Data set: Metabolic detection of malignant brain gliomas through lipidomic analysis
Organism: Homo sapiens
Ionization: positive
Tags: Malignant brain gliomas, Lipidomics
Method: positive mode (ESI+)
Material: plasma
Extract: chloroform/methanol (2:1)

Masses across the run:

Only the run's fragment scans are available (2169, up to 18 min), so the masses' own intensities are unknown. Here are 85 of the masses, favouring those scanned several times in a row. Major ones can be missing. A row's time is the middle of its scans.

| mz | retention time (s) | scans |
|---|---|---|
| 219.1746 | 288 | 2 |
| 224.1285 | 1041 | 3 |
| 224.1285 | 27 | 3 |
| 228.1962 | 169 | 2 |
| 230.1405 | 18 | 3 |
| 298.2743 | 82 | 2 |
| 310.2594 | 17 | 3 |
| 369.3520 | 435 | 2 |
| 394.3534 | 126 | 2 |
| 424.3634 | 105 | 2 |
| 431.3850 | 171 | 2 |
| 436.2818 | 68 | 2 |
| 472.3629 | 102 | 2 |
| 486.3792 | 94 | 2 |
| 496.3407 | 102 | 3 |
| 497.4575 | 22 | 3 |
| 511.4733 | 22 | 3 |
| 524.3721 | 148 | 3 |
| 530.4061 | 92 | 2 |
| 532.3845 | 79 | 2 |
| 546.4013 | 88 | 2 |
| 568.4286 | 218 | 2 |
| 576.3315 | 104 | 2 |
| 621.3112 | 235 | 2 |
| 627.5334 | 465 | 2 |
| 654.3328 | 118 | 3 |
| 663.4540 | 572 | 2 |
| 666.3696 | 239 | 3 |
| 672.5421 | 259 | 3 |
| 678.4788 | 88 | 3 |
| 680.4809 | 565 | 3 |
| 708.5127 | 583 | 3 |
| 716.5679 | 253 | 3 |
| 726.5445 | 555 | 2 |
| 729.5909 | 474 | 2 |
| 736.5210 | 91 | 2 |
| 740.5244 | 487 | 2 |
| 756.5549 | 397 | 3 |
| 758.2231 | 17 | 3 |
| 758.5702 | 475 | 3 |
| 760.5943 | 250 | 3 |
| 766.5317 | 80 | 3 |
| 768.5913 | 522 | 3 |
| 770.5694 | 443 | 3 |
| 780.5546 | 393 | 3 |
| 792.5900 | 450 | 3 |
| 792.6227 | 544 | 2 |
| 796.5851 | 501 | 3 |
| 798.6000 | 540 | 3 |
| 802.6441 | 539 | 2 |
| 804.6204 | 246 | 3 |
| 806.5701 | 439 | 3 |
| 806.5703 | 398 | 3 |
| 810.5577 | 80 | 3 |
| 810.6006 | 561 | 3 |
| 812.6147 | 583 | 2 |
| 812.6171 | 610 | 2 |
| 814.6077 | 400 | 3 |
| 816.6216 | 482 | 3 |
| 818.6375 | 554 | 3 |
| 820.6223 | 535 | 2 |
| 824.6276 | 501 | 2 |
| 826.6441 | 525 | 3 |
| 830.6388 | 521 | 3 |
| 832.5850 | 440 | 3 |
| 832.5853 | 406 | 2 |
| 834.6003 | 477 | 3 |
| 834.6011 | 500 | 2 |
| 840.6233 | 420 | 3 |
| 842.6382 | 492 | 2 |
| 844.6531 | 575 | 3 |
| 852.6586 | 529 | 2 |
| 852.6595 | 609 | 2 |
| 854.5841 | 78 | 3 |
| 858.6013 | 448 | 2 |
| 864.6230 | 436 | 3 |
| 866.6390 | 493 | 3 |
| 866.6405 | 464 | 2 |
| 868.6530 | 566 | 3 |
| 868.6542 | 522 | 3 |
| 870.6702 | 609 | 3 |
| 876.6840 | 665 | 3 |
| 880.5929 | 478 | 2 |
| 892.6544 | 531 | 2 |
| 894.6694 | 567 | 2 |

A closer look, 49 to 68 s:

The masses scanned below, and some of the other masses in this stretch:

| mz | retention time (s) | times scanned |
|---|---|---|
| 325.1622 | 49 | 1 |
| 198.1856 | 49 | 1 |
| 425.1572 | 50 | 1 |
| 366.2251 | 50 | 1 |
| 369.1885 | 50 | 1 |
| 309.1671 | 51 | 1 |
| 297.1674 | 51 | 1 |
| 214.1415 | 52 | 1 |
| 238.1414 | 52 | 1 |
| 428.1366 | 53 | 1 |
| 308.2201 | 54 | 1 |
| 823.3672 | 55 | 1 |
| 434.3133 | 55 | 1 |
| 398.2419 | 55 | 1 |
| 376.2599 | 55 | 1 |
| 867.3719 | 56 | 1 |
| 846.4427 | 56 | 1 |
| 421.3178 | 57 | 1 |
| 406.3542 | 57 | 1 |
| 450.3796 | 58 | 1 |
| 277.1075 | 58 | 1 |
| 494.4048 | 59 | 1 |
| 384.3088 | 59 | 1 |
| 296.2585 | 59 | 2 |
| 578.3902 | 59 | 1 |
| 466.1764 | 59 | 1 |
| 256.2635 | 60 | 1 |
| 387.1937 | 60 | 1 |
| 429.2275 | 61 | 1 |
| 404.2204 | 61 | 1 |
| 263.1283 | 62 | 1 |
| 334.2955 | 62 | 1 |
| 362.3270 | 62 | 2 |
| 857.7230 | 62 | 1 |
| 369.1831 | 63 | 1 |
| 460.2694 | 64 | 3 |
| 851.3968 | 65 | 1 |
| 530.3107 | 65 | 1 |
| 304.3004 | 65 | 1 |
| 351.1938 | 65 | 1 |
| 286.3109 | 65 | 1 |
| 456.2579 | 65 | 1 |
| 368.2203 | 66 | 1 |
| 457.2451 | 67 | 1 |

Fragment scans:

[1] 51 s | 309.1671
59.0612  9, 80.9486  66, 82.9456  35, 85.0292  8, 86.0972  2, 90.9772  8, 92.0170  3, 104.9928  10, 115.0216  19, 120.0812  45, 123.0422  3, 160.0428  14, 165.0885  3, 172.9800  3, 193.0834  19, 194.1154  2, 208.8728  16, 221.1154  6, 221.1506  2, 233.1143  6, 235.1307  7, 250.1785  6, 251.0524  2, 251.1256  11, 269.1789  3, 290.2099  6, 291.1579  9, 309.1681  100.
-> Mass differences fit H2O to 291.1579. By mass alone: 120.0812 C8H10N+, 85.0292 C4H5O2+, 59.0612 C2H7N2+. Commonly read as 120.0812 (phenylalanine immonium), though other structures fit.

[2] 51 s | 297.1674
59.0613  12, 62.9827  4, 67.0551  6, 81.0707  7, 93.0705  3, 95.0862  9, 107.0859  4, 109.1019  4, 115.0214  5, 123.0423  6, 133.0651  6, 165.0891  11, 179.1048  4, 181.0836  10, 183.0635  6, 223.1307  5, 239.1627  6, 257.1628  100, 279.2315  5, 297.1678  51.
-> Ion formula probably C14H26NaO5+. This spectrum alone may not be enough to confirm it. Some main peaks are unassigned, so the spectrum may be mixed.

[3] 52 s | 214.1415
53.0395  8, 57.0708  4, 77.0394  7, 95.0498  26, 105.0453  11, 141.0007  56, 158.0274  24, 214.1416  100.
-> Composition C9H21NNaO3+; not identified further. This ion alone may not settle the call.

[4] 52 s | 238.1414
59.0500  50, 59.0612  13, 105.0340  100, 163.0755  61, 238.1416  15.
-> By mass alone: 59.0612 C2H7N2+, 59.0500 C3H7O+.

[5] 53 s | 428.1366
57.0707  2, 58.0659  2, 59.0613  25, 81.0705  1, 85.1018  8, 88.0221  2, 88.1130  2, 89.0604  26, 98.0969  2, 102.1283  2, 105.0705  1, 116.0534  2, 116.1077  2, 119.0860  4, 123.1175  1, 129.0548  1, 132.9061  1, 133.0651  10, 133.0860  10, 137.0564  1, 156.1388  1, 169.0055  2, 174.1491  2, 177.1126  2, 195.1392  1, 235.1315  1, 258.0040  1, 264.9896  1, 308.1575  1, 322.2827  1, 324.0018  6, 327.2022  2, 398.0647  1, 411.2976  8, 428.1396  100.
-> By mass alone: 123.1175 C9H15+, 119.0860 C9H11+, 116.1077 C6H14NO+, 102.1283 C6H16N+, 98.0969 C6H12N+, 89.0604 C4H9O2+, 88.1130 C5H14N+, 85.1018 C6H13+, 59.0613 C2H7N2+, 58.0659 C3H8N+, 57.0707 C4H9+. Commonly read as 89.0604 (polyethylene glycol unit), though other structures fit.

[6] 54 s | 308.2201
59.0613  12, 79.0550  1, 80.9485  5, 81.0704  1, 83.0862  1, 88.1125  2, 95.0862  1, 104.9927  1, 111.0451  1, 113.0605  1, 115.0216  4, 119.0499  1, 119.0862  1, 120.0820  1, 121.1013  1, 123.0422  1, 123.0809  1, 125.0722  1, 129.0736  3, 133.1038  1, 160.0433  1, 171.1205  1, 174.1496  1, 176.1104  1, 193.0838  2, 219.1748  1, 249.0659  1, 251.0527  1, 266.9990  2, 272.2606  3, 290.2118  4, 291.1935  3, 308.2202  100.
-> Ion formula probably C16H31NNaO3+.

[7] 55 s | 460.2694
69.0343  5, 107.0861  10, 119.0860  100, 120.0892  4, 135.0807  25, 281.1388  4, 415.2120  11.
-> Mass differences fit C2H7N to 415.2120. Ranked ion formulas (unconfirmed): C26H38NO6+ 0.81. If C26H38NO6+: assigned product ions: 415.2120 C24H31O6+, 281.1388 C15H21O5+, 135.0807 C9H11O+, 119.0860 C9H11+, 107.0861 C8H11+, 69.0343 C4H5O+.

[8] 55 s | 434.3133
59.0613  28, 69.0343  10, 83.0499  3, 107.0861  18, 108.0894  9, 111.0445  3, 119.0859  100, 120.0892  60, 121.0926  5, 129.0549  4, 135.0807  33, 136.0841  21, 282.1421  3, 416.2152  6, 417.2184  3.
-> By mass alone: 135.0807 C9H11O+, 119.0859 C9H11+, 107.0861 C8H11+, 69.0343 C4H5O+, 59.0613 C2H7N2+.

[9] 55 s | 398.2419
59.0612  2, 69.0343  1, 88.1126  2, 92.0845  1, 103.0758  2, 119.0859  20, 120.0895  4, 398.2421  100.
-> Tentatively CC(C)(C)C(=O)Nc1cc(NC(=O)C(C)(C)C)cc(NC(=O)C(C)(C)C)c1 or a related isomer (C21H33N3O3, [M+Na]+). This ion alone may not settle the call.
Fragment ions: 59.0612 C2H7N2+ | 88.1126 C5H14N+ | 103.0758 C5H11O2+ | 119.0859 C9H11+ | 398.2421 precursor

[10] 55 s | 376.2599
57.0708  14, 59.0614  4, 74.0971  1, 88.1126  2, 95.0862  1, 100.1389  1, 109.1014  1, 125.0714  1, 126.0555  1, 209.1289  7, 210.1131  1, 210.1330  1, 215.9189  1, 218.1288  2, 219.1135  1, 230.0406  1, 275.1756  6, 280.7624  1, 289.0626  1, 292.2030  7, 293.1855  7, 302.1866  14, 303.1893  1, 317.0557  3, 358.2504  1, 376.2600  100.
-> Elutes with scan 9, and the two masses fit one molecule, C21H33N3O3, as [M+Na]+ there and [M+H]+ here. [M+H]+ of C21H33N3O3, probably CC(C)(C)C(=O)Nc1cc(NC(=O)C(C)(C)C)cc(NC(=O)C(C)(C)C)c1. Class: Benzene and substituted derivatives.
Fragment ions: 57.0708 C4H9+ (piece *C(C)(C)C) | 59.0614 C2H7N2+ | 74.0971 C4H12N+ | 88.1126 C5H14N+ | 95.0862 C7H11+ | 109.1014 C8H13+ | 125.0714 C6H9N2O+ | 126.0555 C6H8NO2+ | 209.1289 C11H17N2O2+ | 210.1131 C11H16NO3+ | 219.1135 C12H15N2O2+ | 292.2030 C16H26N3O2+ (piece *Nc1cc(NC(=O)C(C)(C)C)cc(NC(=O)C(C)(C)C)c1) | 302.1866 C17H24N3O2+ loss of C4H10O | 358.2504 C21H32N3O2+ loss of H2O | 376.2600 precursor
Chance of each structure for C21H33N3O3 [M+H]+: CC(C)(C)C(=O)Nc1cc(NC(=O)C(C)(C)C)cc(NC(=O)C(C)(C)C)c1: 0.73 | other: 0.27

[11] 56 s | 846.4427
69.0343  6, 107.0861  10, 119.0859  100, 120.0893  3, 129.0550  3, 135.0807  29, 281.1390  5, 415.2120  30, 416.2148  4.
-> Ion formula probably C48H64NO12+. This ion alone may not settle the call.
Fragment ions: 69.0343 C4H5O+ | 107.0861 C8H11+ | 119.0859 C9H11+ | 135.0807 C9H11O+ | 281.1390 C15H21O5+ | 415.2120 C24H31O6+

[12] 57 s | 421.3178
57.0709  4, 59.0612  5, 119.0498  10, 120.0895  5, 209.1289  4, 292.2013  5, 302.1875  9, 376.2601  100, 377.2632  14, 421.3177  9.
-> Mass differences fit C2H7N to 376.2601. By mass alone: 59.0612 C2H7N2+. Ranked ion formulas (unconfirmed): C23H41N4O3+ 0.26.

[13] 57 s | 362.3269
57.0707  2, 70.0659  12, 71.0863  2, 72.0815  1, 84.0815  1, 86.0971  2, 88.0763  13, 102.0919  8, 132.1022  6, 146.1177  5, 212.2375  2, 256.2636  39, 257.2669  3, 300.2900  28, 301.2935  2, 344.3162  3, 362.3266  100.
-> Composition C20H44NO4+; not identified further.
Fragment ions: 57.0707 C4H9+ | 70.0659 C4H8N+ | 71.0863 C5H11+ | 86.0971 C5H12N+ | 88.0763 C4H10NO+ | 102.0919 C5H12NO+ | 132.1022 C6H14NO2+ | 146.1177 C7H16NO2+ | 212.2375 C14H30N+ | 300.2900 C18H38NO2+ loss of C2H6O2 | 344.3162 C20H42NO3+ loss of H2O | 362.3266 precursor

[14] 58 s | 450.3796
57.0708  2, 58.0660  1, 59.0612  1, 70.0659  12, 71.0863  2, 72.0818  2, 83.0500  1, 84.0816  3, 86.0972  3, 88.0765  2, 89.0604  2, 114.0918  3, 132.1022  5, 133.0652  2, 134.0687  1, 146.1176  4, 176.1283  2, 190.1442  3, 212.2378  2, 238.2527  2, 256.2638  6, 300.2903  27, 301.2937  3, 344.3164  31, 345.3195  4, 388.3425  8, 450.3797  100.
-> Tentatively CCCCCCCCCCCCN(CCOCCOCCO)CCOCCOCCO or a related isomer (C24H51NO6, [M+H]+).
Fragment ions: 57.0708 C4H9+ | 70.0659 C4H8N+ | 71.0863 C5H11+ | 72.0818 C4H10N+ | 84.0816 C5H10N+ | 86.0972 C5H12N+ | 88.0765 C4H10NO+ | 114.0918 C6H12NO+ | 132.1022 C6H14NO2+ | 133.0652 C9H9O+ | 146.1176 C7H16NO2+ | 176.1283 C8H18NO3+ | 190.1442 C9H20NO3+ | 212.2378 C14H30N+ | 256.2638 C16H34NO+ | 300.2903 C18H38NO2+ | 344.3164 C20H42NO3+ | 388.3425 C22H46NO4+ loss of C2H6O2 | 450.3797 precursor
Chance of each structure for C24H51NO6 [M+H]+: CCCCCCCCCCCCN(CCOCCOCCO)CCOCCOCCO: 0.40 | CCCCCCCCCCCCN(CCOCCO)CCOCCOCCOCCO (in silico): 0.04 | other: 0.56

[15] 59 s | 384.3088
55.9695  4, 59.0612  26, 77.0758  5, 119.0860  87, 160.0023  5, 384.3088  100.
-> Tentatively CCCCCCCCCCCCN(CCOCCO)CCOCCO or a related isomer (C20H43NO4, [M+Na]+). This ion alone may not settle the call.
Fragment ions: 119.0860 C9H11+ | 384.3088 precursor

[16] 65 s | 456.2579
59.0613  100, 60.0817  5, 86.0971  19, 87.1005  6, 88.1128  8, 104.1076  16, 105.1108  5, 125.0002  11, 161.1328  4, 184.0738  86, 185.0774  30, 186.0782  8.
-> By mass alone: 104.1076 C5H14NO+, 88.1128 C5H14N+, 86.0971 C5H12N+, 59.0613 C2H7N2+. Commonly read as 104.1076 (choline), though other structures fit.

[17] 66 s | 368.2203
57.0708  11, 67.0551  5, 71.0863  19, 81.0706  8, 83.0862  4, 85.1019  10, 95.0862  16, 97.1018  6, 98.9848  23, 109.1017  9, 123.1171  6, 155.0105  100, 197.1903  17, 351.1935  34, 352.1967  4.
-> Ion formula probably C16H35NO6P+. This ion alone may not settle the call.
Fragment ions: 57.0708 C4H9+ | 67.0551 C5H7+ | 71.0863 C5H11+ | 81.0706 C6H9+ | 83.0862 C6H11+ | 85.1019 C6H13+ | 95.0862 C7H11+ | 97.1018 C7H13+ | 98.9848 H4O4P+ | 109.1017 C8H13+ | 123.1171 C9H15+ | 155.0105 C3H8O5P+ | 197.1903 C13H25O+ | 351.1935 C16H32O6P+ loss of NH3

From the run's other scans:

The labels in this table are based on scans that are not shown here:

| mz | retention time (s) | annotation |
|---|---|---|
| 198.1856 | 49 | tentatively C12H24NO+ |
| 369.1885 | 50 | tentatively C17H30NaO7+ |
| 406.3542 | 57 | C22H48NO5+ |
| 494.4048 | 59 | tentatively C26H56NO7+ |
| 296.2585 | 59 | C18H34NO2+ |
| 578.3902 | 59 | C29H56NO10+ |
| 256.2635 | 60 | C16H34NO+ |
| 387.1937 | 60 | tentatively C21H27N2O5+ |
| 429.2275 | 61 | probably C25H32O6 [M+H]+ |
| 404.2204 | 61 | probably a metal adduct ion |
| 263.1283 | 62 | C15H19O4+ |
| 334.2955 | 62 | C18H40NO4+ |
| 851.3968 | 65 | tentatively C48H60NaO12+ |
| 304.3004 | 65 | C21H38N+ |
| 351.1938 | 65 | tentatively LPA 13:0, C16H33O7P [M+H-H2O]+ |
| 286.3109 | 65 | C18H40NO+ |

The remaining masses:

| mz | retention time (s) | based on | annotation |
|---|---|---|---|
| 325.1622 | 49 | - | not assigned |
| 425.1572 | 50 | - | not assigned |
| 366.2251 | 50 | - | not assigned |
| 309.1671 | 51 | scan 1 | not assigned |
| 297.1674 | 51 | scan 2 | tentatively C14H26NaO5+ (the spectrum may be mixed) |
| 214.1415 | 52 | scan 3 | probably C9H21NNaO3+ |
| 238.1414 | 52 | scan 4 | not assigned |
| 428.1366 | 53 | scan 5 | not assigned |
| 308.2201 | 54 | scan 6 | tentatively C16H31NNaO3+ |
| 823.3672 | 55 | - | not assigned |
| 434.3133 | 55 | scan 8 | not assigned |
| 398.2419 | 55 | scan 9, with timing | probably [M+Na]+ of the molecule that gives 376.2599 (C21H33N3O3), usually a lab contaminant |
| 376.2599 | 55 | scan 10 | likely CC(C)(C)C(=O)Nc1cc(NC(=O)C(C)(C)C)cc(NC(=O)C(C)(C)C)c1, C21H33N3O3 [M+H]+, usually a lab contaminant |
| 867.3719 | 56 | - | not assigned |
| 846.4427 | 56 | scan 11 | tentatively C48H64NO12+ |
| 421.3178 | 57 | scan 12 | not assigned |
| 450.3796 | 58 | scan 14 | tentatively CCCCCCCCCCCCN(CCOCCOCCO)CCOCCOCCO or an isomer, C24H51NO6 [M+H]+, usually a lab contaminant |
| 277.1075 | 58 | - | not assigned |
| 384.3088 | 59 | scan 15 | tentatively CCCCCCCCCCCCN(CCOCCO)CCOCCO or an isomer, C20H43NO4 [M+Na]+, usually a lab contaminant |
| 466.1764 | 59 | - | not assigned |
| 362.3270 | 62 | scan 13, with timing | probably [M+H]+ of the molecule that gives 384.3088 (tentatively CCCCCCCCCCCCN(CCOCCO)CCOCCO or an isomer), usually a lab contaminant |
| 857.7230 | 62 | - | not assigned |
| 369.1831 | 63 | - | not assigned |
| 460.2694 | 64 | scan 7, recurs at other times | not assigned (perhaps background, or a peak's tail) |
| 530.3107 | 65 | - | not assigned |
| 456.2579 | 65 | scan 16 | not assigned |
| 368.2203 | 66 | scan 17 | tentatively C16H35NO6P+ |
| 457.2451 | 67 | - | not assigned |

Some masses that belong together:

- At 55 s, 2 masses probably come from one molecule, likely CC(C)(C)C(=O)Nc1cc(NC(=O)C(C)(C)C)cc(NC(=O)C(C)(C)C)c1 (C21H33N3O3), usually a lab contaminant: 376.2599 [M+H]+ and 398.2419 [M+Na]+.
- At 59 s, 2 masses probably come from one molecule, tentatively CCCCCCCCCCCCN(CCOCCO)CCOCCO or an isomer (C20H43NO4), usually a lab contaminant: 384.3088 [M+Na]+ and 362.3270 [M+H]+.